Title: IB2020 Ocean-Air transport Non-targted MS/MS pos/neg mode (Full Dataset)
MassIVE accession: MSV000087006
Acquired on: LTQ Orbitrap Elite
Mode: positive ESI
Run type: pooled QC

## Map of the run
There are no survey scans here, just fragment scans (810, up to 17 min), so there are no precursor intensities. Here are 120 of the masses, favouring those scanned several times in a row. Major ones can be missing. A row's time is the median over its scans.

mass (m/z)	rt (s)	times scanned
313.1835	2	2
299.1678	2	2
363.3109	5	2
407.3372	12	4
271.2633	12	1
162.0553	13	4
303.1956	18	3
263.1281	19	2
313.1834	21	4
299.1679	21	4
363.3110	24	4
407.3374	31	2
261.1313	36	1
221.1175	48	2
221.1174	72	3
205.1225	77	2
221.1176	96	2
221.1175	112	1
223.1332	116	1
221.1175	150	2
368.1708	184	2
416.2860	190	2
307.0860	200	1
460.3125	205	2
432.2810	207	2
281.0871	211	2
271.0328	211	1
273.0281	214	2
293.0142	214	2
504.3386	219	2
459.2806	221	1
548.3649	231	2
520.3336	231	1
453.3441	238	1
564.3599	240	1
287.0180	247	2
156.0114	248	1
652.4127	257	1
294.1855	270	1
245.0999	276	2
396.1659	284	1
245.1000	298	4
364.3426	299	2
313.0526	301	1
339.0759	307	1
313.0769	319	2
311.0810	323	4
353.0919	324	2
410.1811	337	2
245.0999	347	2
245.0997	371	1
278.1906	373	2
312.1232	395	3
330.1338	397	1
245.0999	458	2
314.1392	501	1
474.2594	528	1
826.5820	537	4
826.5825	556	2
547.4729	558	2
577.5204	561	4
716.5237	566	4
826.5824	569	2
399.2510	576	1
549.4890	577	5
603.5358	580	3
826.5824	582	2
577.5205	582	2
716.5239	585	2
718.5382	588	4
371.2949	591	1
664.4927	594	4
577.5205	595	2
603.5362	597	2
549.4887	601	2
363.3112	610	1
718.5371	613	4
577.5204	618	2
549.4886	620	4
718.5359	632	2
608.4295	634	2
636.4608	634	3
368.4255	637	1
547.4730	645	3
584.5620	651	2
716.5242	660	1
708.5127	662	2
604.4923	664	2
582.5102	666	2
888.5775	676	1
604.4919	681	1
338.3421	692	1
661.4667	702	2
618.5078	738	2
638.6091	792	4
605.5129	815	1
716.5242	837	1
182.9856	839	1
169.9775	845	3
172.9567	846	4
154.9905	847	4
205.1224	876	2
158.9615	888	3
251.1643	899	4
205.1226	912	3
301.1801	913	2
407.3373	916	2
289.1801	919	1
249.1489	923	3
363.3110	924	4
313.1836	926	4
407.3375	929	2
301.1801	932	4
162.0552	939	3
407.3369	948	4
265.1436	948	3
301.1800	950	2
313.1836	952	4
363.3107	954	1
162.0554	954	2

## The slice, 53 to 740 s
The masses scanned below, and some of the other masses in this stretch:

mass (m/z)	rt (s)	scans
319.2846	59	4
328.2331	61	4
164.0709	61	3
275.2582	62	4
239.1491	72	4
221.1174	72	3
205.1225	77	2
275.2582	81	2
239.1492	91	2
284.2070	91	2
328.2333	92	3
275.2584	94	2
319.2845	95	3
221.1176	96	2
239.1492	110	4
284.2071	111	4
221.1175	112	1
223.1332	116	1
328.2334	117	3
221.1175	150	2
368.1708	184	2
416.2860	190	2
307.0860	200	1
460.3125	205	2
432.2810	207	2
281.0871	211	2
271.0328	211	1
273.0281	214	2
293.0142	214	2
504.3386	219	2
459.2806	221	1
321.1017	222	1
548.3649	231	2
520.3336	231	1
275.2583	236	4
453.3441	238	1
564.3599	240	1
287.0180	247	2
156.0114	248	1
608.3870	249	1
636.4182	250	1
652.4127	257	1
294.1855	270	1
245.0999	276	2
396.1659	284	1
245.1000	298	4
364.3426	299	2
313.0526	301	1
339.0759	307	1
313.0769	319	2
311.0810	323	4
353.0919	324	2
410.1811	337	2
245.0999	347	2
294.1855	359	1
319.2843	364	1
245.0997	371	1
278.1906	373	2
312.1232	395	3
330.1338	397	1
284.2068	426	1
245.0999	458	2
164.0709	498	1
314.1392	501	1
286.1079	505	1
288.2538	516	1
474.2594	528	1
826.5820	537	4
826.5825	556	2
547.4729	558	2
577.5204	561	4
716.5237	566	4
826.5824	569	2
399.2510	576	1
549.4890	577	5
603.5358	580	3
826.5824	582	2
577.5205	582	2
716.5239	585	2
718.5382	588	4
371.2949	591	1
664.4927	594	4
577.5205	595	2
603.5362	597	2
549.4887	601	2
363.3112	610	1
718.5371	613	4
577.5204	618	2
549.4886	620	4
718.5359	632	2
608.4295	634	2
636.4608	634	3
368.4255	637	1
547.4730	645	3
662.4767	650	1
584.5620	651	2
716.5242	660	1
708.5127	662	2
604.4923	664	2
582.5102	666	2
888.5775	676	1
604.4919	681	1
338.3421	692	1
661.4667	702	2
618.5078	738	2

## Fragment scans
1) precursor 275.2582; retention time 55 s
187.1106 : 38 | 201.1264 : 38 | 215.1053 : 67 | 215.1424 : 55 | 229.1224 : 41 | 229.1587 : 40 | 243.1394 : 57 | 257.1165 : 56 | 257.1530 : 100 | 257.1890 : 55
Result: No annotation.

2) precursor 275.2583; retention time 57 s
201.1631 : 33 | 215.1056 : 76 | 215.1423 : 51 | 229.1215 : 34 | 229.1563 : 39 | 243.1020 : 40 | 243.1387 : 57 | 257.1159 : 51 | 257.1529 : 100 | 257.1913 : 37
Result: No annotation.

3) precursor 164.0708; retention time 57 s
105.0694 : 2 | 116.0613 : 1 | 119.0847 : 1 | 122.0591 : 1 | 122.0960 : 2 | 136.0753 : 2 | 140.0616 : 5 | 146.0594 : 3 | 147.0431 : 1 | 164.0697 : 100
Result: Tentative composition C9H10NO2+.

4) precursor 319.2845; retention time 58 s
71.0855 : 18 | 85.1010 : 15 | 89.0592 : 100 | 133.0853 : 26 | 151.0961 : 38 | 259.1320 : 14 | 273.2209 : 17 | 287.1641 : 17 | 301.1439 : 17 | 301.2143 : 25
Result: Likely Triethylene Glycol Monododecyl Ether, CCCCCCCCCCCCOCCOCCOCCO or a close isomer (C18H38O4, [M+H]+). Likely class: Organooxygen compounds.
Structure candidates for C18H38O4 [M+H]+, most likely first: Triethylene Glycol Monododecyl Ether, CCCCCCCCCCCCOCCOCCOCCO: 29%; other: 71%

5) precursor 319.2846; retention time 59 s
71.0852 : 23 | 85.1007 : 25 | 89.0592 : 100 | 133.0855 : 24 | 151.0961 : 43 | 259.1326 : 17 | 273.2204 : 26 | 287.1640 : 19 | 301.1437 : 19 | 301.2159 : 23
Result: Likely Triethylene Glycol Monododecyl Ether, CCCCCCCCCCCCOCCOCCOCCO or a close isomer (C18H38O4, [M+H]+).
Structure candidates for C18H38O4 [M+H]+, most likely first: Triethylene Glycol Monododecyl Ether, CCCCCCCCCCCCOCCOCCOCCO: 29%; other: 71%

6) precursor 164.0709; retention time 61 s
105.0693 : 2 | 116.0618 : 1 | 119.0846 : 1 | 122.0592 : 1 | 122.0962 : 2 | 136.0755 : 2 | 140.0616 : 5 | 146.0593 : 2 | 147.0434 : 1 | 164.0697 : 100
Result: Tentative composition C9H10NO2+.

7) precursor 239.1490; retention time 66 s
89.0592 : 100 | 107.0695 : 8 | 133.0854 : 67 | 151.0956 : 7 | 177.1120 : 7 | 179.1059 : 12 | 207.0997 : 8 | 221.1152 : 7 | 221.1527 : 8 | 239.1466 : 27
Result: Tentatively pentaethylene glycol, OCCOCCOCCOCCOCCO (C10H22O6, [M+H]+). Likely class: Organooxygen compounds.
Structure candidates for C10H22O6 [M+H]+, most likely first: pentaethylene glycol, OCCOCCOCCOCCOCCO: 58%; other: 42%

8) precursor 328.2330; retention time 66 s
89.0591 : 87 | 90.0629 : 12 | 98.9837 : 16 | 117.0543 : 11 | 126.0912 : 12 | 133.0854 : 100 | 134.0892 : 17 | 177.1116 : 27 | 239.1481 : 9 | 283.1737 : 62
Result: Tentatively CCOCCOCCOCCOCCOCCOCCO (C14H30O7, [M+NH4]+).
Structure candidates for C14H30O7 [M+NH4]+, most likely first: CCOCCOCCOCCOCCOCCOCCO: 60%; other: 40%

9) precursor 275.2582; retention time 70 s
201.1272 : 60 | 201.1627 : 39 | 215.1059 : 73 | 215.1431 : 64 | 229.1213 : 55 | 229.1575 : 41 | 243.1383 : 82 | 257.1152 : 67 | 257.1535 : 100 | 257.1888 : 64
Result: No confident match or formula.

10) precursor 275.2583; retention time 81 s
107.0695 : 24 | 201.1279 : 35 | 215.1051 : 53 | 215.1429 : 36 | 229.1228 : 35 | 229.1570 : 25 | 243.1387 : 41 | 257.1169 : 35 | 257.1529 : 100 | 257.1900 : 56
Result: Tentative composition C16H35O3+. This spectrum alone may not be enough to confirm it.

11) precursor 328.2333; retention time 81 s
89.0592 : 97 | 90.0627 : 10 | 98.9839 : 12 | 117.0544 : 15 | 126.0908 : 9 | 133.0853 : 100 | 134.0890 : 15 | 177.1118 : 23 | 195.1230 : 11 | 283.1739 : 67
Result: Tentatively CCOCCOCCOCCOCCOCCOCCO (C14H30O7, [M+NH4]+).
Structure candidates for C14H30O7 [M+NH4]+, most likely first: CCOCCOCCOCCOCCOCCOCCO: 60%; other: 40%

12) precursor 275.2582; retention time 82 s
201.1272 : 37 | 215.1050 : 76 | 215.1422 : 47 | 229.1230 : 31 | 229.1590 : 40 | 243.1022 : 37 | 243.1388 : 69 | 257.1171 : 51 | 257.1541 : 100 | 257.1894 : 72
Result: Not annotated.

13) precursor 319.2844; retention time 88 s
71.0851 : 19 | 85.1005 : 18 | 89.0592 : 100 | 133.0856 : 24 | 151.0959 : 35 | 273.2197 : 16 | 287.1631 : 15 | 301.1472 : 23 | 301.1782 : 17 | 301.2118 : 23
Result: Likely Triethylene Glycol Monododecyl Ether, CCCCCCCCCCCCOCCOCCOCCO or a close isomer (C18H38O4, [M+H]+). Likely class: Organooxygen compounds.
Structure candidates for C18H38O4 [M+H]+, most likely first: Triethylene Glycol Monododecyl Ether, CCCCCCCCCCCCOCCOCCOCCO: 29%; other: 71%

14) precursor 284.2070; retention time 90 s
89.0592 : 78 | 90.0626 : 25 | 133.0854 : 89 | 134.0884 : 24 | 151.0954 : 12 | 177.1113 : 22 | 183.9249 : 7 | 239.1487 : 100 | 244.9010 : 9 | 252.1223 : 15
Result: Ion C12H30NO6+, likely [M+NH4]+ of C12H26O6; structure open. This scan alone may not settle the call.

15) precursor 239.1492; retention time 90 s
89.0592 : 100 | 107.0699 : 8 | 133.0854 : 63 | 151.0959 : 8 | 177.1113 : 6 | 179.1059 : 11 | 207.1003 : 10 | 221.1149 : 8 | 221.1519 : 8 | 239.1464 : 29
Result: Tentatively pentaethylene glycol, OCCOCCOCCOCCOCCO (C10H22O6, [M+H]+). Likely class: Organooxygen compounds.
Structure candidates for C10H22O6 [M+H]+, most likely first: pentaethylene glycol, OCCOCCOCCOCCOCCO: 58%; other: 42%

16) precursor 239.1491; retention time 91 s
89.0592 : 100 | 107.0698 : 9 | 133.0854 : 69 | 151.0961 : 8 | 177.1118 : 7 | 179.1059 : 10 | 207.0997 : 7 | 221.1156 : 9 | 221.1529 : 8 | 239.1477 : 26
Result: Tentatively pentaethylene glycol, OCCOCCOCCOCCOCCO (C10H22O6, [M+H]+).
Structure candidates for C10H22O6 [M+H]+, most likely first: pentaethylene glycol, OCCOCCOCCOCCOCCO: 58%; other: 42%

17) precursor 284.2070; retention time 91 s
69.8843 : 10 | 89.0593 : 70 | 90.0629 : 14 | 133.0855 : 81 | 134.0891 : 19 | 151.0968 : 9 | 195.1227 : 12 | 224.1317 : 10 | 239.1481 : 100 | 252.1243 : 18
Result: Ion C12H30NO6+, likely [M+NH4]+ of C12H26O6; structure open. This scan alone may not settle the call.

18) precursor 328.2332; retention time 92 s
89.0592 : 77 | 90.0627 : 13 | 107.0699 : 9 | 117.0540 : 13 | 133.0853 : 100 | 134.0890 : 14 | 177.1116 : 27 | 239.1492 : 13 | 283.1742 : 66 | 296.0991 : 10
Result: Tentatively CCOCCOCCOCCOCCOCCOCCO (C14H30O7, [M+NH4]+).
Structure candidates for C14H30O7 [M+NH4]+, most likely first: CCOCCOCCOCCOCCOCCOCCO: 60%; other: 40%

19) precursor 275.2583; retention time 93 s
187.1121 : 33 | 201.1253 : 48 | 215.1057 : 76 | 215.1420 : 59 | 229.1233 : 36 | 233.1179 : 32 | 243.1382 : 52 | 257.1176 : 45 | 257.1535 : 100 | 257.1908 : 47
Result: Tentative composition C16H35O3+. This spectrum alone may not be enough to confirm it.

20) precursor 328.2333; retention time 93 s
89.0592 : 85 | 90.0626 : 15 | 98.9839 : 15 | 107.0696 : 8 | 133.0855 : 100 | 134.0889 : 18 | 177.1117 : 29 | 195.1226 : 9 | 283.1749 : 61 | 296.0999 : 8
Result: Tentatively CCOCCOCCOCCOCCOCCOCCO (C14H30O7, [M+NH4]+).
Structure candidates for C14H30O7 [M+NH4]+, most likely first: CCOCCOCCOCCOCCOCCOCCO: 60%; other: 40%

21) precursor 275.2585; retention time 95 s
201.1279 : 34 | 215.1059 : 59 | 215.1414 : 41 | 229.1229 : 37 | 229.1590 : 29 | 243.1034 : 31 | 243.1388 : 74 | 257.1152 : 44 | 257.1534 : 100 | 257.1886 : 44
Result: Unassigned.

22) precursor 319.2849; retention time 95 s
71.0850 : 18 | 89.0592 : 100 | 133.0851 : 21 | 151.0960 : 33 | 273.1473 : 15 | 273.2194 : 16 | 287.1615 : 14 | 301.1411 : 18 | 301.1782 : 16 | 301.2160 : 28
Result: Likely Triethylene Glycol Monododecyl Ether, CCCCCCCCCCCCOCCOCCOCCO or a close isomer (C18H38O4, [M+H]+). Likely class: Organooxygen compounds.
Structure candidates for C18H38O4 [M+H]+, most likely first: Triethylene Glycol Monododecyl Ether, CCCCCCCCCCCCOCCOCCOCCO: 29%; other: 71%

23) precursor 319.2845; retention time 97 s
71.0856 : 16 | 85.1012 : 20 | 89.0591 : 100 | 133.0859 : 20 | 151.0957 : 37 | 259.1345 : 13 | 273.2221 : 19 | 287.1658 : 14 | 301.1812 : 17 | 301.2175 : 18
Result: Likely Triethylene Glycol Monododecyl Ether, CCCCCCCCCCCCOCCOCCOCCO or a close isomer (C18H38O4, [M+H]+). Likely class: Organooxygen compounds.
Structure candidates for C18H38O4 [M+H]+, most likely first: Triethylene Glycol Monododecyl Ether, CCCCCCCCCCCCOCCOCCOCCO: 29%; other: 71%

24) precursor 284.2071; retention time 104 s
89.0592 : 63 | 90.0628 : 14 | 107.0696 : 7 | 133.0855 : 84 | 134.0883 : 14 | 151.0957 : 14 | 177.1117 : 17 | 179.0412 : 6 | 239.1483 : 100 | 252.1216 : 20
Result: Tentative composition C12H30NO6+. This scan alone may not settle the call.

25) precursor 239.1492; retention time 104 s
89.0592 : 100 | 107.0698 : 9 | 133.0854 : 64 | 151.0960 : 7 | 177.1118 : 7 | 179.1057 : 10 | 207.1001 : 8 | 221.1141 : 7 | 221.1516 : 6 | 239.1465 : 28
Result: Tentatively pentaethylene glycol, OCCOCCOCCOCCOCCO (C10H22O6, [M+H]+). Likely class: Organooxygen compounds.
Structure candidates for C10H22O6 [M+H]+, most likely first: pentaethylene glycol, OCCOCCOCCOCCOCCO: 58%; other: 42%

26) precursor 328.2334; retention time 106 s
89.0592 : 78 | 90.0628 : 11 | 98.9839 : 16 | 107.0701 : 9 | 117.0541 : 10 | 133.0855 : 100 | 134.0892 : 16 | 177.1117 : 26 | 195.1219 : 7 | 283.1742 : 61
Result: Tentatively CCOCCOCCOCCOCCOCCOCCO (C14H30O7, [M+NH4]+). Likely class: Organooxygen compounds.
Structure candidates for C14H30O7 [M+NH4]+, most likely first: CCOCCOCCOCCOCCOCCOCCO: 59%; other: 41%

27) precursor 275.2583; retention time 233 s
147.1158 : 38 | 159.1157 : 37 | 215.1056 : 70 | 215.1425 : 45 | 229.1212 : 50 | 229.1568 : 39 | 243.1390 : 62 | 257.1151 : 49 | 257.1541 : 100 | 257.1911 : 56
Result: Tentative composition C16H35O3+. This spectrum alone may not be enough to confirm it.

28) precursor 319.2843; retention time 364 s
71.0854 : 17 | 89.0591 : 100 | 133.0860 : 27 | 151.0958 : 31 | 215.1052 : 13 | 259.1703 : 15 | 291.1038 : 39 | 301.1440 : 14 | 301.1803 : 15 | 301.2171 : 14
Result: Likely Triethylene Glycol Monododecyl Ether, CCCCCCCCCCCCOCCOCCOCCO or a close isomer (C18H38O4, [M+H]+).
Structure candidates for C18H38O4 [M+H]+, most likely first: Triethylene Glycol Monododecyl Ether, CCCCCCCCCCCCOCCOCCOCCO: 29%; other: 71%

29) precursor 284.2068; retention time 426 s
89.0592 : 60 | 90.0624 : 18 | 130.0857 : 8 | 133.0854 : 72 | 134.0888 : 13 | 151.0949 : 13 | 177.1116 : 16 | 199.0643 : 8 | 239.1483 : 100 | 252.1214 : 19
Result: Ion C12H30NO6+, likely [M+NH4]+ of C12H26O6; structure open. This scan alone may not settle the call.
Structure candidates for C12H26O6 [M+NH4]+, most likely first: 3,6,9,12,15-Pentaoxaheptadecan-1-ol, CCOCCOCCOCCOCCOCCO: 39%; other: 61%

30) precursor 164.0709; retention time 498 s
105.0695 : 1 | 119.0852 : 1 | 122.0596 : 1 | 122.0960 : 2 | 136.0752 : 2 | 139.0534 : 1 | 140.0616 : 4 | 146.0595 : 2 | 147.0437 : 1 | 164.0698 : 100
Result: Tentative composition C9H10NO2+.

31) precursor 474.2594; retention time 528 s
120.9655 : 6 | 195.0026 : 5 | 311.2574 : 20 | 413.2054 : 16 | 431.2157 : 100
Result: Tentatively the lipid LPE 16:1 (C21H42NO7P, [M+Na]+).

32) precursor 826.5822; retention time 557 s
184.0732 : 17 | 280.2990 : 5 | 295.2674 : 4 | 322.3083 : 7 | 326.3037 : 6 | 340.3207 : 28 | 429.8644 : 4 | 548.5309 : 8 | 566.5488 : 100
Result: Tentatively the lipid PI-Cer 36:0;O3 (C42H84NO12P, [M+H]+).

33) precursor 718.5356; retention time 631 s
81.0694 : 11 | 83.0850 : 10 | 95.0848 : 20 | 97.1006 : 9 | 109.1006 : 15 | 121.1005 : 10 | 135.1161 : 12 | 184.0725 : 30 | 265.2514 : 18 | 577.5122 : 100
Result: The ion is C39H77NO8P+.

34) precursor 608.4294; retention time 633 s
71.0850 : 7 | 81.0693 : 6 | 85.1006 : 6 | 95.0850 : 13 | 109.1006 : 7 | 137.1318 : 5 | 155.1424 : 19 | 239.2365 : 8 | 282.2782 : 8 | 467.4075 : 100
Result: Level 3: PE 26:0 | C31H62NO8P | [M+H]+. Only the total of carbons and double bonds is known.

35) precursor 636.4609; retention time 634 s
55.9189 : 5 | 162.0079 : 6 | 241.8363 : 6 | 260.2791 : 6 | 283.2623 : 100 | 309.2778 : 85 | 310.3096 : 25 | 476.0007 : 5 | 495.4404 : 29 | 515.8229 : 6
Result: Lipid PE 28:0 (C33H66NO8P, [M+H]+); chains and positions are not fixed.

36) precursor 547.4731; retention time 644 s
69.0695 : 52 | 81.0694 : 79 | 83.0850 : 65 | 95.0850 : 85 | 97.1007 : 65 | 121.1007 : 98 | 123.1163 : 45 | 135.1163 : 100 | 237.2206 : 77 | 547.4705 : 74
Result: The ion is C35H63O4+.

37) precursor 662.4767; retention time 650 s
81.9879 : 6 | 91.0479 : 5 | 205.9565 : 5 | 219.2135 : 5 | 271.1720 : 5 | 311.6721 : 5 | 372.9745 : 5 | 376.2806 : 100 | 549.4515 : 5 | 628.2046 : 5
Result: Tentative composition C35H69NO8P+.

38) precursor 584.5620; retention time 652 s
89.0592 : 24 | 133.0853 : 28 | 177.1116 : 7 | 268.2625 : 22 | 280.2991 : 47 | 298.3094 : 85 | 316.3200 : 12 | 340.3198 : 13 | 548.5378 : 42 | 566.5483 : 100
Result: Ion C36H74NO4+, likely [M+H]+ of C36H73NO4; structure open. Likely class: Sphingolipids.

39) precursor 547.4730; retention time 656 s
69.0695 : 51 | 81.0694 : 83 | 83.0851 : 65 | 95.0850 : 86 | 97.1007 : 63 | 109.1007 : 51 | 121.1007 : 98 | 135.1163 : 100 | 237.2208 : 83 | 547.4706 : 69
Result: The ion is C35H63O4+. Likely class: Glycerolipids.

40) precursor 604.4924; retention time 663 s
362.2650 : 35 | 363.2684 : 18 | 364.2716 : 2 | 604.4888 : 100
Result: Ion C35H67NNaO5+, likely [M+Na]+ of C35H67NO5; structure open. Another ion of the same compound would help confirm this.

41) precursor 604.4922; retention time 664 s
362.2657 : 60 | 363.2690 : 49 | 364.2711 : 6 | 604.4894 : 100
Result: Ion C35H67NNaO5+, likely [M+Na]+ of C35H67NO5; structure open. Another ion of the same compound would help confirm this.

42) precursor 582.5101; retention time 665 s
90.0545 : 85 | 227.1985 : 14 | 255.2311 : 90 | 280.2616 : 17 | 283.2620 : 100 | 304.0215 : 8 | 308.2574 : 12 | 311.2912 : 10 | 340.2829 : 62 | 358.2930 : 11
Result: Elutes with scan 40, and together they fit one molecule, C35H67NO5, as [M+Na]+ there and [M+H]+ here. That would make the ion C35H68NO5+.
Structure candidates for C35H67NO5 [M+H]+, most likely first: COC(=O)CNC(=O)CC(CCCCCCCCCCCC(C)C)OC(=O)CCCCCCCCCCCC(C)C (in silico): 16%; other: 84%

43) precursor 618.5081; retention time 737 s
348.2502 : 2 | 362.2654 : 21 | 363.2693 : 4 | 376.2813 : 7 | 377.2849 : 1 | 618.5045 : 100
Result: Ion C36H69NNaO5+, likely [M+Na]+ of C36H69NO5; structure open.
Structure candidates for C36H69NO5 [M+Na]+, most likely first: 2-(3-hexadecanoyloxyoctadecanoylamino)acetic acid, CCCCCCCCCCCCCCCC(=O)OC(CCCCCCCCCCCCCCC)CC(=O)NCC(=O)O: 19%; other: 81%

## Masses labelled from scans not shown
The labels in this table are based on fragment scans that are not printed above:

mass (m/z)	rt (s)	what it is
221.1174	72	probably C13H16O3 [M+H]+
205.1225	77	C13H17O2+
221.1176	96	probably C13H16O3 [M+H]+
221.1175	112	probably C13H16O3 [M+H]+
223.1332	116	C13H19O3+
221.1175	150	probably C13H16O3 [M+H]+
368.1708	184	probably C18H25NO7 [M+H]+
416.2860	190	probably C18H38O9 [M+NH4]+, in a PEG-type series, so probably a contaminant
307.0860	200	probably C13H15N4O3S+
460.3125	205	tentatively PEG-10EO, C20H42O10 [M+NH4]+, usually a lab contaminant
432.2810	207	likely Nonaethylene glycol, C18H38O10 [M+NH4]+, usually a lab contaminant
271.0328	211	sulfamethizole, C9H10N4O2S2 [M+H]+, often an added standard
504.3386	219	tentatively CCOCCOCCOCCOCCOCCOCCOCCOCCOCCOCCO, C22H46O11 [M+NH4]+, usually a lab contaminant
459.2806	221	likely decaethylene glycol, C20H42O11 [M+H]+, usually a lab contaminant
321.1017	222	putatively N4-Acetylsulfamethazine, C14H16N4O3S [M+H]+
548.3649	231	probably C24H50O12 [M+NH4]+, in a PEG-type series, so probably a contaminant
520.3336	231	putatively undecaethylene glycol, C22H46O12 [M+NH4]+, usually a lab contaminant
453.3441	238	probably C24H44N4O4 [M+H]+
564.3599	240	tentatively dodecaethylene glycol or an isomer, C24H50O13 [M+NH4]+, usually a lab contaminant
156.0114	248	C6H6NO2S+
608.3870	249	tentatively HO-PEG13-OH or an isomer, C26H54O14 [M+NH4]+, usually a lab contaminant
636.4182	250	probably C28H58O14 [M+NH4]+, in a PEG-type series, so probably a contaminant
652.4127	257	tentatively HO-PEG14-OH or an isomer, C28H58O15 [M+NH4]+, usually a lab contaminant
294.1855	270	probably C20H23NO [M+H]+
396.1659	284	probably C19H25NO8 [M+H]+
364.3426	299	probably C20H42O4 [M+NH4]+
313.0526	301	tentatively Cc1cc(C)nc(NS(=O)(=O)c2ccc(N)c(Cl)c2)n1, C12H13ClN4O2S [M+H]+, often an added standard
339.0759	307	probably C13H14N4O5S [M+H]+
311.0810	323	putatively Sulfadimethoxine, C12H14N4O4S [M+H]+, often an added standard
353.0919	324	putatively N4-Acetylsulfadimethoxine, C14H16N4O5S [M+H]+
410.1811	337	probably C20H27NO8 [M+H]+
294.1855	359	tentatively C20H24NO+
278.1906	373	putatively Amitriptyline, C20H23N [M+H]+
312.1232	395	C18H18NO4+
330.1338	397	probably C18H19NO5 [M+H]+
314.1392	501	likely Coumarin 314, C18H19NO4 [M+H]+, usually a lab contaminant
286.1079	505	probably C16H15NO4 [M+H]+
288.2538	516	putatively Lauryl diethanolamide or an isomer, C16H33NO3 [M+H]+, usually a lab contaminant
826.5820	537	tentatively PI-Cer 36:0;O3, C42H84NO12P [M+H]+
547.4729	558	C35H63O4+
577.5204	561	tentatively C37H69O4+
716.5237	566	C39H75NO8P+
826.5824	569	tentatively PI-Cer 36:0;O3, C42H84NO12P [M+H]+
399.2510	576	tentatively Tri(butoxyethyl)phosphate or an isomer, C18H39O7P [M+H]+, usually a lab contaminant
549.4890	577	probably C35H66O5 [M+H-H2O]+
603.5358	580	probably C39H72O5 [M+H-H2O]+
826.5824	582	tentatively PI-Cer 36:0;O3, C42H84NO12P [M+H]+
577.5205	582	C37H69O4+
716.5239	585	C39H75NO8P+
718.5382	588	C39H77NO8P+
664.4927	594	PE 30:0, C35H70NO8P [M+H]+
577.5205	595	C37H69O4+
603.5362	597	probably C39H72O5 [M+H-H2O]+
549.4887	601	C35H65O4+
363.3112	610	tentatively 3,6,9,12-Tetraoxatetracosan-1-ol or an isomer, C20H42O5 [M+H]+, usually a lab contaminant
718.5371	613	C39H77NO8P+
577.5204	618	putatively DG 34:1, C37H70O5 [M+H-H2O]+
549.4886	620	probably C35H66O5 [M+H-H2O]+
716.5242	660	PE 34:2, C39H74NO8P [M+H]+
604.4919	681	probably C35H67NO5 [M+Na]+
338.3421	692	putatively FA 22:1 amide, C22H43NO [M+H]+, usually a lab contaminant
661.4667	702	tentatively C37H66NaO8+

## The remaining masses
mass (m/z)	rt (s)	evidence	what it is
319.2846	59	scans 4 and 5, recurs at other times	likely Triethylene Glycol Monododecyl Ether or an isomer, C18H38O4 [M+H]+, usually a lab contaminant (perhaps background, or a peak's tail)
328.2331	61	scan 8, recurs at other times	tentatively CCOCCOCCOCCOCCOCCOCCO, C14H30O7 [M+NH4]+, usually a lab contaminant (perhaps background, or a peak's tail)
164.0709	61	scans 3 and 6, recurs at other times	tentatively C9H10NO2+ (perhaps background, or a peak's tail)
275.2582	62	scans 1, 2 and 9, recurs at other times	unknown (perhaps background, or a peak's tail)
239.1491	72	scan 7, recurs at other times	tentatively pentaethylene glycol, C10H22O6 [M+H]+, usually a lab contaminant (perhaps background, or a peak's tail)
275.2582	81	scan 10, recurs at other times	tentatively C16H35O3+ (perhaps background, or a peak's tail)
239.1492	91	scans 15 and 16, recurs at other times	tentatively pentaethylene glycol, C10H22O6 [M+H]+, usually a lab contaminant (perhaps background, or a peak's tail)
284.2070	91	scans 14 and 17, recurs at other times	probably C12H26O6 [M+NH4]+ (perhaps background, or a peak's tail)
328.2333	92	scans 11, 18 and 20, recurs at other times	tentatively CCOCCOCCOCCOCCOCCOCCO, C14H30O7 [M+NH4]+, usually a lab contaminant (perhaps background, or a peak's tail)
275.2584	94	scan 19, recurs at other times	tentatively C16H35O3+ (perhaps background, or a peak's tail)
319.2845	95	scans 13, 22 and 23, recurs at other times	likely Triethylene Glycol Monododecyl Ether or an isomer, C18H38O4 [M+H]+, usually a lab contaminant (perhaps background, or a peak's tail)
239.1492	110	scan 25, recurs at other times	tentatively pentaethylene glycol, C10H22O6 [M+H]+, usually a lab contaminant (perhaps background, or a peak's tail)
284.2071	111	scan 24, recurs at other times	tentatively C12H30NO6+ (perhaps background, or a peak's tail)
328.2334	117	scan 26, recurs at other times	tentatively CCOCCOCCOCCOCCOCCOCCO, C14H30O7 [M+NH4]+, usually a lab contaminant (perhaps background, or a peak's tail)
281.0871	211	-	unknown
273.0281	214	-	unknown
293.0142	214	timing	probably [M+Na]+ of the molecule that gives 271.0328 (sulfamethizole), often an added standard
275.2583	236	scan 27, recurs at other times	tentatively C16H35O3+ (perhaps background, or a peak's tail)
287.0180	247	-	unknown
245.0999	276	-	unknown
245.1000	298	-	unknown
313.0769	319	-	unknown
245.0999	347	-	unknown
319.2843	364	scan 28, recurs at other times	likely Triethylene Glycol Monododecyl Ether or an isomer, C18H38O4 [M+H]+, usually a lab contaminant (perhaps background, or a peak's tail)
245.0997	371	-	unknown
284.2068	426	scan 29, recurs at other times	probably C12H26O6 [M+NH4]+ (perhaps background, or a peak's tail)
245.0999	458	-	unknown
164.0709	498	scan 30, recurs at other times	tentatively C9H10NO2+ (perhaps background, or a peak's tail)
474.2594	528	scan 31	tentatively LPE 16:1, C21H42NO7P [M+Na]+
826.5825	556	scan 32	tentatively PI-Cer 36:0;O3, C42H84NO12P [M+H]+
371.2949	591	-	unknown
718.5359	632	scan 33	C39H77NO8P+
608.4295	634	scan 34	PE 26:0, C31H62NO8P [M+H]+
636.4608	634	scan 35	PE 28:0, C33H66NO8P [M+H]+
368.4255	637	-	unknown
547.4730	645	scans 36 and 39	C35H63O4+
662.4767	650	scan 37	tentatively C35H69NO8P+
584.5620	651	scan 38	probably C36H73NO4 [M+H]+
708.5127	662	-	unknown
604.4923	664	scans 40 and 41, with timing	probably [M+Na]+ of the molecule that gives 582.5102 (C35H67NO5)
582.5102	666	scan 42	probably C35H67NO5 [M+H]+
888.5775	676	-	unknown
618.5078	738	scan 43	probably C36H69NO5 [M+Na]+

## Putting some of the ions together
- At 211 s, 2 masses probably come from one molecule, sulfamethizole (C9H10N4O2S2), often an added standard: 271.0328 [M+H]+ and 293.0142 [M+Na]+.
- At 666 s, 2 masses probably come from one molecule, C35H67NO5: 582.5102 [M+H]+ and 604.4923 [M+Na]+.